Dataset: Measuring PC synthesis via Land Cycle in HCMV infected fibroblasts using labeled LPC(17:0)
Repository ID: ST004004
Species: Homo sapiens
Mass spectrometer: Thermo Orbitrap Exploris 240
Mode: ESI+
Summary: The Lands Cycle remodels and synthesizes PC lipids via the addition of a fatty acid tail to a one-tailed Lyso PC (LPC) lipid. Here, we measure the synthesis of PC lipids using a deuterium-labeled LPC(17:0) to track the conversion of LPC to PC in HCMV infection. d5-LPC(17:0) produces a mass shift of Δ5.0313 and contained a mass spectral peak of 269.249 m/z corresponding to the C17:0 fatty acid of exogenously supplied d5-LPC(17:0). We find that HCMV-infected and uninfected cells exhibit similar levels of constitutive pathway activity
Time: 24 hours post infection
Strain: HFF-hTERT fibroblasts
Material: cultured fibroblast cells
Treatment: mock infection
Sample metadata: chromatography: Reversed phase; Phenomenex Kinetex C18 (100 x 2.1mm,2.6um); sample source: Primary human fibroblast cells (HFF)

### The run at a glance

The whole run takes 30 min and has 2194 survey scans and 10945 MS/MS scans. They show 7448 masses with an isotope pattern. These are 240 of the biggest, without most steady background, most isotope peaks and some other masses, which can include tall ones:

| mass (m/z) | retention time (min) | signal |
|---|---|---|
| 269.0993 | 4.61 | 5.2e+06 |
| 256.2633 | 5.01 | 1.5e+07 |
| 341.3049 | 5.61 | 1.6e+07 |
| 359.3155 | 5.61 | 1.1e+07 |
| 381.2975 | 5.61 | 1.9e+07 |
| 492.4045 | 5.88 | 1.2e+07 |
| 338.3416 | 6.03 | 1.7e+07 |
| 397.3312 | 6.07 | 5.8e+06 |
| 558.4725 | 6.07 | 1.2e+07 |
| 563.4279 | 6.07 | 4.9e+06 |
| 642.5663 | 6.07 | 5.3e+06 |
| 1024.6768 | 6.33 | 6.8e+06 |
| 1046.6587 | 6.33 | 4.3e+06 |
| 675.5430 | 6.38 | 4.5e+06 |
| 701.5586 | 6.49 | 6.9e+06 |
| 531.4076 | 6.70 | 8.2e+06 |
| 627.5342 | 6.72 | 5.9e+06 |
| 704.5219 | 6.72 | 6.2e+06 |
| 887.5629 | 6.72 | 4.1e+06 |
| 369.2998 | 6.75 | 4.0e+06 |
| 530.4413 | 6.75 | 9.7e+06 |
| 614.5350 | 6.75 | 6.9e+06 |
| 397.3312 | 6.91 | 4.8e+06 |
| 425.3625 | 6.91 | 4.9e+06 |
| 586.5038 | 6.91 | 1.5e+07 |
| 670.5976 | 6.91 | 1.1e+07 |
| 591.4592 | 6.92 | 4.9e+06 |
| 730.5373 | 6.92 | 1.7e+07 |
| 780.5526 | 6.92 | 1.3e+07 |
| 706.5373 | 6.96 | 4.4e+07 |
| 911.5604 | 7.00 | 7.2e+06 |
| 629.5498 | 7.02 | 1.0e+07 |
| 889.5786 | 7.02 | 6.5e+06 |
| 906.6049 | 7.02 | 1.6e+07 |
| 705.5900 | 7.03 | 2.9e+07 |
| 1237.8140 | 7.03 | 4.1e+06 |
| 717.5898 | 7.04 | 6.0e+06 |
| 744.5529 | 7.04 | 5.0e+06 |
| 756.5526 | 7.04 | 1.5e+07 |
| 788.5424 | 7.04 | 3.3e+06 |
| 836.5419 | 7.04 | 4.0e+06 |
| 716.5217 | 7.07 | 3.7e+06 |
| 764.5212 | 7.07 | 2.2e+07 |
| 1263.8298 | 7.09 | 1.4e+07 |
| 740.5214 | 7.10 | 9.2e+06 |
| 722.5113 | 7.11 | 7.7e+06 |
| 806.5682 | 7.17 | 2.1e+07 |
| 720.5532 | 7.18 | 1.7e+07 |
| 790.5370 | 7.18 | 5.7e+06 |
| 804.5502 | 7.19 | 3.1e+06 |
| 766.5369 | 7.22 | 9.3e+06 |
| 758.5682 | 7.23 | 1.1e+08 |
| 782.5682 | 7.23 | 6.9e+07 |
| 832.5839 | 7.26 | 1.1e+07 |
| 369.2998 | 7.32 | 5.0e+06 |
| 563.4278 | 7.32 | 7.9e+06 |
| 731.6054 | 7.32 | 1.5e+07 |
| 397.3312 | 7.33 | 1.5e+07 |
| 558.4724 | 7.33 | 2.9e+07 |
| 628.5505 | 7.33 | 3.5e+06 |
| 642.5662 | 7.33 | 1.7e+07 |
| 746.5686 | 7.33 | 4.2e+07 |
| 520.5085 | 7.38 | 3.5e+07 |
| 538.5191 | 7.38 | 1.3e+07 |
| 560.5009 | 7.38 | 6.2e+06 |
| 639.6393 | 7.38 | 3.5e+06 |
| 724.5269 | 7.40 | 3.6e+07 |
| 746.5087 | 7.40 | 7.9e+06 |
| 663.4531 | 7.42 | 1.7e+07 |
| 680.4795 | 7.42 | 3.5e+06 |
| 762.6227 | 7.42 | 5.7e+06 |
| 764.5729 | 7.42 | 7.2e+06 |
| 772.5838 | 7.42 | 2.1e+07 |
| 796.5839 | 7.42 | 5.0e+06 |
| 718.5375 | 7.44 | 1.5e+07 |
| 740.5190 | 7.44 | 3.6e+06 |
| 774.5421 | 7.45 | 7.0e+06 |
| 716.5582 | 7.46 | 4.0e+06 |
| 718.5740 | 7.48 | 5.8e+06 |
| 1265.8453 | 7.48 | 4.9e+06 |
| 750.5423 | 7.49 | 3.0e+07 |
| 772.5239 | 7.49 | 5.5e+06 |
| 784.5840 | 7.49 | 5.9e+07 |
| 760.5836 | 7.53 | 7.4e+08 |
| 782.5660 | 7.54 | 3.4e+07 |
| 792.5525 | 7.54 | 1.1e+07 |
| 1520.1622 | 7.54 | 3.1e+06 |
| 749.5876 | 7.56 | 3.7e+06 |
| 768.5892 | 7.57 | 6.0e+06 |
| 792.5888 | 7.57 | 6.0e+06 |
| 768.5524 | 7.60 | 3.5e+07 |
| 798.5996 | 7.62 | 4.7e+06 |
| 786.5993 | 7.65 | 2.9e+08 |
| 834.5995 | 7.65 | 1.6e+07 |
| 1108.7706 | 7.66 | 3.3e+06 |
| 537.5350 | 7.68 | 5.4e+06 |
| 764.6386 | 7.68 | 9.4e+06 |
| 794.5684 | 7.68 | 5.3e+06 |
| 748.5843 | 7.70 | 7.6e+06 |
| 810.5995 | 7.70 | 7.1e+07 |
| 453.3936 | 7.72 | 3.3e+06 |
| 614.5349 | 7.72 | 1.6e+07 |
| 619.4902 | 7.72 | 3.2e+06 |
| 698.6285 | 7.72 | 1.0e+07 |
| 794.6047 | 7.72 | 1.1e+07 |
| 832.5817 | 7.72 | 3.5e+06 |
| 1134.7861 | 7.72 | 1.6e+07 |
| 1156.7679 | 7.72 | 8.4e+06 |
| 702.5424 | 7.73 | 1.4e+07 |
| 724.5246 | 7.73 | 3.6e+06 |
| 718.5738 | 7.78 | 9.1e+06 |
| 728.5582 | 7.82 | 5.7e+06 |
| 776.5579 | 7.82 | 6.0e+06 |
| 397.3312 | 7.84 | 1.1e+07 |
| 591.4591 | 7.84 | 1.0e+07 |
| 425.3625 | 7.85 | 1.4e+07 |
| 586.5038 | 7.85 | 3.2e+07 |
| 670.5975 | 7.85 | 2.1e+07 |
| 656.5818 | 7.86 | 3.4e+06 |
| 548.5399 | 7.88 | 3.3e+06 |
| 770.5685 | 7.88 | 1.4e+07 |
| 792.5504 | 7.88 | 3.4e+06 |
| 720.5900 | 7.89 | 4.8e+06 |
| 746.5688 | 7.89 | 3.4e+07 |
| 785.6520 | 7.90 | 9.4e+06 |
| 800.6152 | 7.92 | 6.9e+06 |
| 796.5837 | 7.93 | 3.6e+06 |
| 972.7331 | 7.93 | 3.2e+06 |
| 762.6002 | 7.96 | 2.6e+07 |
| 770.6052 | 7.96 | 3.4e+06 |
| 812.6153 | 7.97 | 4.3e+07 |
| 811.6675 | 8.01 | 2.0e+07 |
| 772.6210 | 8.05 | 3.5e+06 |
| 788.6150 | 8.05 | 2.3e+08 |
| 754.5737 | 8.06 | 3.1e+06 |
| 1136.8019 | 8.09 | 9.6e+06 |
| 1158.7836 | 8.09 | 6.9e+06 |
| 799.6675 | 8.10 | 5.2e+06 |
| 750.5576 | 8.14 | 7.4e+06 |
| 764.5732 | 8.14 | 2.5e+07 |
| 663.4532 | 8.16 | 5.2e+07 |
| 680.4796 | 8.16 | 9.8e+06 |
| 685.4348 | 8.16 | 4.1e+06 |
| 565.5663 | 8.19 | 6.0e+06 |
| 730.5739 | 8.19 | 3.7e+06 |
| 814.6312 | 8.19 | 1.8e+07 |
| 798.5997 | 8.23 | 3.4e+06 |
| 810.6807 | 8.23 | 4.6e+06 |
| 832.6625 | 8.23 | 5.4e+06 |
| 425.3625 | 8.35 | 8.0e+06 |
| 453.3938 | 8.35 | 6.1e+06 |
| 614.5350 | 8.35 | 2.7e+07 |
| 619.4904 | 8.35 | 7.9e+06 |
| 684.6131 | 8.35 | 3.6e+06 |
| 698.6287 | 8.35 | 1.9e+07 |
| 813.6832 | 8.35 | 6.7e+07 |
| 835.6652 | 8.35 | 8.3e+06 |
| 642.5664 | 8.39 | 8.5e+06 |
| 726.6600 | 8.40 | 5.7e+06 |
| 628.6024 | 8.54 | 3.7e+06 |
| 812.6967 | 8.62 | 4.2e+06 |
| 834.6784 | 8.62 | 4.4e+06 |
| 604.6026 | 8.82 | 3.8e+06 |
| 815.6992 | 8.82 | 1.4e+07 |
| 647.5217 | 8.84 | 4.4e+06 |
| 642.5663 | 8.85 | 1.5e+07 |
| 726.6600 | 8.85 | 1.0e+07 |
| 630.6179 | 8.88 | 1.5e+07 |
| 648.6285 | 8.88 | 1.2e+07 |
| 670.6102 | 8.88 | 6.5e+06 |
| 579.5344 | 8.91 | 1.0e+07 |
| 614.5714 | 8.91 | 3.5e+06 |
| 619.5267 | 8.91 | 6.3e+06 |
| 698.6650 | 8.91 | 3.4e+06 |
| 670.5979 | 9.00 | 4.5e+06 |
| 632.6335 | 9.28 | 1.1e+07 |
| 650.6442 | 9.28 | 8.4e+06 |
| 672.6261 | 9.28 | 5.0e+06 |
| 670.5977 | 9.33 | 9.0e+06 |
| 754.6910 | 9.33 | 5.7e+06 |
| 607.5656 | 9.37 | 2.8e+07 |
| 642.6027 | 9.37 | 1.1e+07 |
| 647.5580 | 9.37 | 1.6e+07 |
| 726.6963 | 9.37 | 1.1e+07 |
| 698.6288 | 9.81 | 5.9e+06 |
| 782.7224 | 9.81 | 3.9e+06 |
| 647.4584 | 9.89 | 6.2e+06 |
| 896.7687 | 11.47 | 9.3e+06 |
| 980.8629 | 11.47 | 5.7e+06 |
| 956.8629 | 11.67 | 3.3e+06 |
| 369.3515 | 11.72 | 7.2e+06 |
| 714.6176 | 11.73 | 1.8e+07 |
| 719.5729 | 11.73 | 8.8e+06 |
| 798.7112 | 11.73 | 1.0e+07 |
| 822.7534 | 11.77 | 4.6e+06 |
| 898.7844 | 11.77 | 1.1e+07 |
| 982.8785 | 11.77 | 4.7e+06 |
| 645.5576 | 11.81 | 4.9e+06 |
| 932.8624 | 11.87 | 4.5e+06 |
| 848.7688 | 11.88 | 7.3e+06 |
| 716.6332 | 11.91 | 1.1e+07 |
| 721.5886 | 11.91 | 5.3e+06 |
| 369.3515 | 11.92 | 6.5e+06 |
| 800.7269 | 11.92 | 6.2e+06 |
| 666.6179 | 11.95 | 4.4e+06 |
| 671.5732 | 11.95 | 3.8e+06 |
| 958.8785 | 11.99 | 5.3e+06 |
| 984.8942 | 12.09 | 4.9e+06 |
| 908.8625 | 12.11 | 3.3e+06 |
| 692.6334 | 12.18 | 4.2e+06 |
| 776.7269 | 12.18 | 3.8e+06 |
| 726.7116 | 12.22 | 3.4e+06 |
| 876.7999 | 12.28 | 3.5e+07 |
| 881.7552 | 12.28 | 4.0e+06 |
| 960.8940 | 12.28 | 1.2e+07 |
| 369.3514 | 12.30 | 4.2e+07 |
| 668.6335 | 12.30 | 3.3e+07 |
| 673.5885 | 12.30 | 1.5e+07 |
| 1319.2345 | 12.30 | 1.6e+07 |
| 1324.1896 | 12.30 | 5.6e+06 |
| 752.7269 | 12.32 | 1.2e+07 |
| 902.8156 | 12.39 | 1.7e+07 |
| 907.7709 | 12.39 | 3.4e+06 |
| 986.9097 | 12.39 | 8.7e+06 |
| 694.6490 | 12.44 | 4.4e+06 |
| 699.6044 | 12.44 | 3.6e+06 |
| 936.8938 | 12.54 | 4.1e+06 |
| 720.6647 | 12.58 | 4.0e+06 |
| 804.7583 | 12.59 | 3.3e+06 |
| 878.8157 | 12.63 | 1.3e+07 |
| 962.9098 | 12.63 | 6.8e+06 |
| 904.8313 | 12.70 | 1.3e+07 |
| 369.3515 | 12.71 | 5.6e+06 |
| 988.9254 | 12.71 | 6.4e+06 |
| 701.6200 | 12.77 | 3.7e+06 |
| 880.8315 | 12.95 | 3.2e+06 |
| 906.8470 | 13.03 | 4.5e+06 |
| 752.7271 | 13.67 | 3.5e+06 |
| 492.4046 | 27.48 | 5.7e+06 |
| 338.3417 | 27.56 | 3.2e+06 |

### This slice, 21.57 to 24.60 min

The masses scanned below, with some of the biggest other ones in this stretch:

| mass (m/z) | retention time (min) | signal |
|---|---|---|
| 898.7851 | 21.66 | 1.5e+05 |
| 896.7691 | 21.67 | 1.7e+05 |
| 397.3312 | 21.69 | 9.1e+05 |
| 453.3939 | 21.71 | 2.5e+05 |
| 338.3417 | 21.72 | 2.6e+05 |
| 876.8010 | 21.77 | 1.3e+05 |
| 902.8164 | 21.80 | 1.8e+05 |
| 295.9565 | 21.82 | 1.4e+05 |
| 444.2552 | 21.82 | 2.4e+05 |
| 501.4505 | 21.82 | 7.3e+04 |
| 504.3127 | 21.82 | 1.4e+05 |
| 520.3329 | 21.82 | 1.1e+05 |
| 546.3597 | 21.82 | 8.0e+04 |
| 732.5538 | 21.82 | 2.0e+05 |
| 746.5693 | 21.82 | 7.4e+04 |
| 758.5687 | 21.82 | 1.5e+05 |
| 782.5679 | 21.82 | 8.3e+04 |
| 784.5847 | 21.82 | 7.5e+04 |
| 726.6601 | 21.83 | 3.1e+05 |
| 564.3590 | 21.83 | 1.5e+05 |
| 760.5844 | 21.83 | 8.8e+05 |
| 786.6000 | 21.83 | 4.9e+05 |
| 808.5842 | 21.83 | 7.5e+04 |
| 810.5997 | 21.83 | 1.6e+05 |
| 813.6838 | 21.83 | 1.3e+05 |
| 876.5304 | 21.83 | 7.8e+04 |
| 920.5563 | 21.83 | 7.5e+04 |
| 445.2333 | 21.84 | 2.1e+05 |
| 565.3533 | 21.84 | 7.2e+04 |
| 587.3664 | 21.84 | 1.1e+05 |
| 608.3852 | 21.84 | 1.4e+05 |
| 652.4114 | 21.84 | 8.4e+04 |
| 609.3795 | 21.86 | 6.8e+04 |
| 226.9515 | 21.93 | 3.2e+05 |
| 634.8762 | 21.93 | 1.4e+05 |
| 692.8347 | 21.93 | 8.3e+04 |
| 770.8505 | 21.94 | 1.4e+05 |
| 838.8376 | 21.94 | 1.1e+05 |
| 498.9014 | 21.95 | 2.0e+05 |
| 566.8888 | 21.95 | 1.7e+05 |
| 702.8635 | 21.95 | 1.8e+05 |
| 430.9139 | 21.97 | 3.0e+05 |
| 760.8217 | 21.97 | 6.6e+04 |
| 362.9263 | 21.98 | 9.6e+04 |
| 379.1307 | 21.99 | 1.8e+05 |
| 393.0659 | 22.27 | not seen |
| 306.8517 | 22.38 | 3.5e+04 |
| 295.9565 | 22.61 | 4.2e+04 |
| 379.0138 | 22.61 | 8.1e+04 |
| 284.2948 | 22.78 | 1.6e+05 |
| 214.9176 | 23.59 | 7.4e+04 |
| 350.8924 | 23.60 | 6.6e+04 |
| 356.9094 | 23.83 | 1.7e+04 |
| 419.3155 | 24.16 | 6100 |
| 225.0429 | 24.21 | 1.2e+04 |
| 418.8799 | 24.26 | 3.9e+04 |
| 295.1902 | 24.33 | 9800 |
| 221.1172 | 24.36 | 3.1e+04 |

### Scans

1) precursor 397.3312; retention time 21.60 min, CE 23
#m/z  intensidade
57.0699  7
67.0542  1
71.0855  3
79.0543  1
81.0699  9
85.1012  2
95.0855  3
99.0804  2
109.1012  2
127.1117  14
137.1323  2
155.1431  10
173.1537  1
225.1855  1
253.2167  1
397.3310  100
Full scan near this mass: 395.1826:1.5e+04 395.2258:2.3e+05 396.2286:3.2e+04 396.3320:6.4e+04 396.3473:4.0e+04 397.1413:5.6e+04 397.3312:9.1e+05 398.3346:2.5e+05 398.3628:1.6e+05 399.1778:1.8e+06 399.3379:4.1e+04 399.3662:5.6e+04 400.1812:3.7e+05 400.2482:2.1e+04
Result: The ion is C24H45O4+. Confidence 0.99. Likely class: Fatty Acyls. Possibly formed in the source.
Annotated peaks:
- m/z 397.3310 C24H45O4+ (precursor)
- m/z 225.1855 C14H25O2+
- m/z 155.1431 C10H19O+
- m/z 137.1323 C10H17+
- m/z 127.1117 C8H15O+
- m/z 109.1012 C8H13+
- m/z 99.0804 C6H11O+
- m/z 95.0855 C7H11+
- m/z 85.1012 C6H13+
- m/z 81.0699 C6H9+
- m/z 71.0855 C5H11+
- m/z 67.0542 C5H7+
- m/z 57.0699 C4H9+

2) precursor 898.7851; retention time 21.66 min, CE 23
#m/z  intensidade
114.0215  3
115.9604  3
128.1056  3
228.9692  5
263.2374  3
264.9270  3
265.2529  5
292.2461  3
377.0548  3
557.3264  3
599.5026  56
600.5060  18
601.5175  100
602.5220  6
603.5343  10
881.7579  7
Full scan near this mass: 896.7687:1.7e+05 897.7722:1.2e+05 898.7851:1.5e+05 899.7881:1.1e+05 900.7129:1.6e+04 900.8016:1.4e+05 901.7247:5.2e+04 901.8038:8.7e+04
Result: Level 3: TG 54:5 | C57H100O6 | [M+NH4]+. Only the total of carbons and double bonds is known.
Annotated peaks:
- m/z 881.7579 C57H101O6+
- m/z 603.5343 C39H71O4+
- m/z 601.5175 C39H69O4+
- m/z 599.5026 C39H67O4+
- m/z 265.2529 C18H33O+

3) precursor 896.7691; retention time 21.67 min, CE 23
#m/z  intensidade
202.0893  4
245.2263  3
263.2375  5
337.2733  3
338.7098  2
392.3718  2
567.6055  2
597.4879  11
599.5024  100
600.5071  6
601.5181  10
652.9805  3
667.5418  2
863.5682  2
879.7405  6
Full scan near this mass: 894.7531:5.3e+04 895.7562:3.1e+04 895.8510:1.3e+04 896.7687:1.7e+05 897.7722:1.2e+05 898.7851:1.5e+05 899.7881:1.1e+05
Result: [M+NH4]+ of TG 54:6, C57H98O6 (rule-based lipid annotation). Only the total of carbons and double bonds is known.
Annotated peaks:
- m/z 879.7405 C57H99O6+
- m/z 601.5181 C39H69O4+
- m/z 599.5024 C39H67O4+
- m/z 597.4879 C39H65O4+
- m/z 263.2375 C18H31O+

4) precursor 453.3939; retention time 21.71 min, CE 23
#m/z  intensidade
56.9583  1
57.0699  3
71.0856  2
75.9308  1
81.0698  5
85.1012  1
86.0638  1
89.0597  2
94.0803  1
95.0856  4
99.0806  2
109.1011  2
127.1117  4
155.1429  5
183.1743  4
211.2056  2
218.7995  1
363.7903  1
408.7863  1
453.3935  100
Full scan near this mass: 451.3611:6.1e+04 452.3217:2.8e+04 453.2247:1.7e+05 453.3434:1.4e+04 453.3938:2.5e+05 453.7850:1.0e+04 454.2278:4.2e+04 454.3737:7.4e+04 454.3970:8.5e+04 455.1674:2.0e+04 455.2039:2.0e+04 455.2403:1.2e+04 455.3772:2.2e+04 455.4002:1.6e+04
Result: The ion is C28H53O4+. Possibly formed in the source. Confidence 0.94.
Annotated peaks:
- m/z 453.3935 C28H53O4+ (precursor)
- m/z 211.2056 C14H27O+
- m/z 183.1743 C12H23O+
- m/z 155.1429 C10H19O+
- m/z 127.1117 C8H15O+
- m/z 109.1011 C8H13+
- m/z 99.0806 C6H11O+
- m/z 95.0856 C7H11+
- m/z 85.1012 C6H13+
- m/z 81.0698 C6H9+
- m/z 71.0856 C5H11+
- m/z 57.0699 C4H9+

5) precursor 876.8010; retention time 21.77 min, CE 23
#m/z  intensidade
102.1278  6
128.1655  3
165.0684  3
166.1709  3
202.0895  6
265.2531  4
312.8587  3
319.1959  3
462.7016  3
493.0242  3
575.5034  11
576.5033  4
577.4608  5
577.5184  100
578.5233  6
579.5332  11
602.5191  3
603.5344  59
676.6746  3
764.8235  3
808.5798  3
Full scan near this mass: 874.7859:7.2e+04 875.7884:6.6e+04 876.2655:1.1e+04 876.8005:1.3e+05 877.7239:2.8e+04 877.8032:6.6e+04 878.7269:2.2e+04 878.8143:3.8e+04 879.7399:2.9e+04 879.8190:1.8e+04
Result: Level 3: TG 52:2 | C55H102O6 | [M+NH4]+. Sum composition; the individual chains are not resolved.
Annotated peaks:
- m/z 603.5344 C39H71O4+
- m/z 579.5332 C37H71O4+
- m/z 577.5184 C37H69O4+
- m/z 575.5034 C37H67O4+
- m/z 102.1278 C6H16N+

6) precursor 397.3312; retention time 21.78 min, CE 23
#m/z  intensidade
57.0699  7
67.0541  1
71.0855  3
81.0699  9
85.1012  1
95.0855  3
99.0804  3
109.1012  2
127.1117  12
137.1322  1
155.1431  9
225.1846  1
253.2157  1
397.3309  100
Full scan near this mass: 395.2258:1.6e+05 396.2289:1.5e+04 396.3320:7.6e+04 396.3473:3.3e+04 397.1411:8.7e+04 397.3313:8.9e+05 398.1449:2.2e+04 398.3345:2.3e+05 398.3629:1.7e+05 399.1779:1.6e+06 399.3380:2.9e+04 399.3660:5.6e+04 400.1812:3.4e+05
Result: The ion is C24H45O4+. Confidence 0.99. Likely class: Fatty Acyls. Possibly formed in the source.
Annotated peaks:
- m/z 397.3309 C24H45O4+ (precursor)
- m/z 253.2157 C16H29O2+
- m/z 225.1846 C14H25O2+
- m/z 155.1431 C10H19O+
- m/z 137.1322 C10H17+
- m/z 127.1117 C8H15O+
- m/z 109.1012 C8H13+
- m/z 99.0804 C6H11O+
- m/z 95.0855 C7H11+
- m/z 85.1012 C6H13+
- m/z 81.0699 C6H9+
- m/z 71.0855 C5H11+
- m/z 67.0541 C5H7+
- m/z 57.0699 C4H9+

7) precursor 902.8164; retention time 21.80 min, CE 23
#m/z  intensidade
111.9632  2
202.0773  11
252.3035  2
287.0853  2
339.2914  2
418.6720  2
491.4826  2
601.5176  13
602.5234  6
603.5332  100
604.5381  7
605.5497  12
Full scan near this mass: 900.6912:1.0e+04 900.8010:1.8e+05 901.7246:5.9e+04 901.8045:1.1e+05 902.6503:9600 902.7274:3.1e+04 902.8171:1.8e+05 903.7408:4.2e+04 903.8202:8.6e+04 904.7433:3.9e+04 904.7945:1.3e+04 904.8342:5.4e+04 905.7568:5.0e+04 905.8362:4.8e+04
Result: triacylglycerol; TG 54:3; C57H104O6; [M+NH4]+. Sum composition; the individual chains are not resolved.
Annotated peaks:
- m/z 605.5497 C39H73O4+
- m/z 603.5332 C39H71O4+
- m/z 601.5176 C39H69O4+
- m/z 202.0773 C16H10+•

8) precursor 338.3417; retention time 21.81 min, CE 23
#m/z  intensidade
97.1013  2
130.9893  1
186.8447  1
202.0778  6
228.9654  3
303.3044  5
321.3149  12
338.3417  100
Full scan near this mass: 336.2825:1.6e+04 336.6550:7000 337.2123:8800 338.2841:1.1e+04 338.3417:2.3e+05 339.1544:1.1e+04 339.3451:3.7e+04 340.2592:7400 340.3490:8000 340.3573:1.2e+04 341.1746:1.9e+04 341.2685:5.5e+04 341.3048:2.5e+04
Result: The ion is C22H44NO+. Confidence 1.00.
Annotated peaks:
- m/z 338.3417 C22H44NO+ (precursor)
- m/z 321.3149 C22H41O+
- m/z 303.3044 C22H39+
- m/z 97.1013 C7H13+

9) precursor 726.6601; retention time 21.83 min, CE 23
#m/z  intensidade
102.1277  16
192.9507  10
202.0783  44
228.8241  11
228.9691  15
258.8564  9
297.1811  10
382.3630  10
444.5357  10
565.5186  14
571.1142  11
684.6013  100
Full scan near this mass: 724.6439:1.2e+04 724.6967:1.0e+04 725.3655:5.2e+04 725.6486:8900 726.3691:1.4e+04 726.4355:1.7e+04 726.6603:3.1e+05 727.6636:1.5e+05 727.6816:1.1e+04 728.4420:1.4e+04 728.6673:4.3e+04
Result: Tentative composition C44H88NO6+.

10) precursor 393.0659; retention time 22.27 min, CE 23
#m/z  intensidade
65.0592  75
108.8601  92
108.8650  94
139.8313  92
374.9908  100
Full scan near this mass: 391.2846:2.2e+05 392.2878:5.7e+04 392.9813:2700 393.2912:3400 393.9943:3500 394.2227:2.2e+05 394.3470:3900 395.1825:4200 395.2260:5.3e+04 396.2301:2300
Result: Likely inorganic or metal-containing ion. Confidence 0.65.

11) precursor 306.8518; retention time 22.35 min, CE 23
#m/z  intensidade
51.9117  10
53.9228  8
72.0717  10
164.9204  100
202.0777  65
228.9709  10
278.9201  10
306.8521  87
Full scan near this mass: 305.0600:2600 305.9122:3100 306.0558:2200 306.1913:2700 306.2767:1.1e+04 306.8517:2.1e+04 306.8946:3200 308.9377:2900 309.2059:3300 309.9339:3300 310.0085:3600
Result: Likely inorganic or metal-containing ion. Confidence 0.65.

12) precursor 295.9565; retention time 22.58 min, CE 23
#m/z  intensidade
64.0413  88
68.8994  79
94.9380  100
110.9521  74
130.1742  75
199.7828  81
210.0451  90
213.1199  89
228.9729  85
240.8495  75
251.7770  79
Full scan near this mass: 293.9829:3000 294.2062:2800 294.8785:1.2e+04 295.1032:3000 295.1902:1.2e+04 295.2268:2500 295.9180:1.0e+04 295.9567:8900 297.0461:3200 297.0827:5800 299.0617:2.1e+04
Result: Likely inorganic or metal-containing ion. Confidence 0.65. The spectrum may be mixed.

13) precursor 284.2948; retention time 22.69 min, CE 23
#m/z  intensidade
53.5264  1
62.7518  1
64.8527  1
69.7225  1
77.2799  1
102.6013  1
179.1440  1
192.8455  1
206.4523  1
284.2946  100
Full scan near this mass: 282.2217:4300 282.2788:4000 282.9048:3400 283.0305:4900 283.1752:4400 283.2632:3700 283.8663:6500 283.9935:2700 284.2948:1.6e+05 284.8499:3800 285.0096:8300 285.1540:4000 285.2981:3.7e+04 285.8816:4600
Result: The ion is C18H38NO+. This scan alone may not settle the call.

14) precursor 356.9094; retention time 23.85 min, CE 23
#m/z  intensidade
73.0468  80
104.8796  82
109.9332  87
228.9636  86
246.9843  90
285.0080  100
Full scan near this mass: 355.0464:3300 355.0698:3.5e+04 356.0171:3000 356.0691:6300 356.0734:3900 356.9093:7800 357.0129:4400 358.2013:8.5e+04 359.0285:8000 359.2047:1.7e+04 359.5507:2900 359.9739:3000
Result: Likely inorganic or metal-containing ion. Confidence 0.65.

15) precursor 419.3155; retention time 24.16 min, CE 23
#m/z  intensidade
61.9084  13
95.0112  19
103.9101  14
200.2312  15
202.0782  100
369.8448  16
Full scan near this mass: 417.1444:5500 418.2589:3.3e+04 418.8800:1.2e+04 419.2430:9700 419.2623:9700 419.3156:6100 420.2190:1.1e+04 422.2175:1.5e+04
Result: Tentative composition C26H43O4+. The spectrum may be mixed.

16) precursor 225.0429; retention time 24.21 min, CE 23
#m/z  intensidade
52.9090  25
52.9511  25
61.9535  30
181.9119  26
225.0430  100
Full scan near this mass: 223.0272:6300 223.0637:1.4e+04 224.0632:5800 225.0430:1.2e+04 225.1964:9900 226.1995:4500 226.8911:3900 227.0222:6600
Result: Likely inorganic or metal-containing ion. Confidence 0.65.

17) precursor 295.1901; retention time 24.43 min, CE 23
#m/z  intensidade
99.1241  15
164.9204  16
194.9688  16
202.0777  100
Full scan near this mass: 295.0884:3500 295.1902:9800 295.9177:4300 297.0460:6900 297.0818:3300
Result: Tentative composition C17H27O4+. Much of the strong signal is not assigned to this ion.

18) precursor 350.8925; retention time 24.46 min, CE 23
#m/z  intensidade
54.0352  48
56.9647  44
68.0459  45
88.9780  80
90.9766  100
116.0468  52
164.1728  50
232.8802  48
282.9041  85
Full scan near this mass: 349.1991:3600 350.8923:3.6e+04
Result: Likely inorganic or metal-containing ion. This scan alone may not settle the call. Confidence 0.78.

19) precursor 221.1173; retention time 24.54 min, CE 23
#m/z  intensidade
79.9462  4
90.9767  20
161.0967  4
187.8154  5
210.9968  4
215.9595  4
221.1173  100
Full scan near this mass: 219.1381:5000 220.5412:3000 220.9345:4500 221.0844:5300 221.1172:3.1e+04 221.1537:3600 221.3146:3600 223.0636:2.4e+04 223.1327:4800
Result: Tentative composition C13H17O3+. Possibly formed in the source.

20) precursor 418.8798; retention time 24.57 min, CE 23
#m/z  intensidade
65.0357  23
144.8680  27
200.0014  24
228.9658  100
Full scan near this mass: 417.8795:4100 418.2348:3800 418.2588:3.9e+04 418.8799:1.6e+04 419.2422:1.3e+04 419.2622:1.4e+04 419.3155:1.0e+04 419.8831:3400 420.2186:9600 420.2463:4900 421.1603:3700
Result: Likely inorganic or metal-containing ion. Confidence 0.65. The spectrum may be mixed.

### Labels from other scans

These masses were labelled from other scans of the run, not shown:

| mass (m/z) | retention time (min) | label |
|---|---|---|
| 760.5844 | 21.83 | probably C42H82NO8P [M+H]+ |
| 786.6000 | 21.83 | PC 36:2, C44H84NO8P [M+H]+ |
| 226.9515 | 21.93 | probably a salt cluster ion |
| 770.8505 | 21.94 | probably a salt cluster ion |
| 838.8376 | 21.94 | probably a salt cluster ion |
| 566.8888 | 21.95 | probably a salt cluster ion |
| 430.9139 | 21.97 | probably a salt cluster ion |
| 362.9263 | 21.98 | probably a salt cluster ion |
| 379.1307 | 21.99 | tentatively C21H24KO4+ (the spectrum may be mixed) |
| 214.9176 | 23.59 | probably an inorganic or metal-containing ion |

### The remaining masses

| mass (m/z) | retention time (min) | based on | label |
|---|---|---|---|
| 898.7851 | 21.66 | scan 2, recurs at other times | TG 54:5, C57H100O6 [M+NH4]+ (perhaps background, or a peak's tail) |
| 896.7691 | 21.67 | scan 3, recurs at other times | TG 54:6, C57H98O6 [M+NH4]+ (perhaps background, or a peak's tail) |
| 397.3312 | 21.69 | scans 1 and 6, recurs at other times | C24H45O4+ (perhaps background, or a peak's tail) |
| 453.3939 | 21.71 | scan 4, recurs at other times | C28H53O4+ (perhaps background, or a peak's tail) |
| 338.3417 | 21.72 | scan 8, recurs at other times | C22H44NO+ (perhaps background, or a peak's tail) |
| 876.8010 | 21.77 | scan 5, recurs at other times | TG 52:2, C55H102O6 [M+NH4]+ (perhaps background, or a peak's tail) |
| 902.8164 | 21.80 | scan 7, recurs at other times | TG 54:3, C57H104O6 [M+NH4]+ (perhaps background, or a peak's tail) |
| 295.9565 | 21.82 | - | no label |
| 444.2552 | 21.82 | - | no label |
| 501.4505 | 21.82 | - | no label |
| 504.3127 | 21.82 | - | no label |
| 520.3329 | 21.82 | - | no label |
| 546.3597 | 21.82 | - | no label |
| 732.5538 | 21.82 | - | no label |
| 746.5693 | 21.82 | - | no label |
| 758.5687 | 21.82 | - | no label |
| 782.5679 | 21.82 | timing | probably [M+Na]+ of the molecule that gives 760.5844 (C42H82NO8P) |
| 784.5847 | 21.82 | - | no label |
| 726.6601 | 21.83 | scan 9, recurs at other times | tentatively C44H88NO6+ (perhaps background, or a peak's tail) |
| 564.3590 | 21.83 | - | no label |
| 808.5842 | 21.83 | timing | probably [M+Na]+ of the molecule that gives 786.6000 (PC 36:2) |
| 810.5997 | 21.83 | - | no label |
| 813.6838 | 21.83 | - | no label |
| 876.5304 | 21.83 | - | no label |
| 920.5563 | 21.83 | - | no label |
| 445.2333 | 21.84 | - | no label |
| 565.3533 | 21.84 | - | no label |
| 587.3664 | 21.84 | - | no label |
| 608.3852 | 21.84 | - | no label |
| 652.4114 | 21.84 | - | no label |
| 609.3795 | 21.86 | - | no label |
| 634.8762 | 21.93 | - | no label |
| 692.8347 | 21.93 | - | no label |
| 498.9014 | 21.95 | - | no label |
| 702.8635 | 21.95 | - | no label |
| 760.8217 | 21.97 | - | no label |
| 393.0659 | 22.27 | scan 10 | probably an inorganic or metal-containing ion (not in the survey scan, so doubtful) |
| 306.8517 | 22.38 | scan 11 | probably an inorganic or metal-containing ion |
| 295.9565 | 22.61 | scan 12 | probably an inorganic or metal-containing ion |
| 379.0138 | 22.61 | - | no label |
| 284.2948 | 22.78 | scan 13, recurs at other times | probably C18H38NO+ (perhaps background, or a peak's tail) |
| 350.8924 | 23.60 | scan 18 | probably an inorganic or metal-containing ion |
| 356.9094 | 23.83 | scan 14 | probably an inorganic or metal-containing ion |
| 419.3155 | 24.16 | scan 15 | tentatively C26H43O4+ (the spectrum may be mixed) |
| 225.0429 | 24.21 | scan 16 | probably an inorganic or metal-containing ion |
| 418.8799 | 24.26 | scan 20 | probably an inorganic or metal-containing ion |
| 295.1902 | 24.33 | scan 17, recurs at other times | tentatively C17H27O4+ (the spectrum may be mixed) (perhaps background, or a peak's tail) |
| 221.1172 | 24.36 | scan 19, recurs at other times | tentatively C13H17O3+ (perhaps background, or a peak's tail) |

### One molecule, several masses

- At 21.83 min, 2 masses probably come from one molecule, PC 36:2 (C44H84NO8P): 786.6000 [M+H]+ and 808.5842 [M+Na]+.
- At 21.83 min, 2 masses probably come from one molecule, C42H82NO8P: 760.5844 [M+H]+ and 782.5679 [M+Na]+.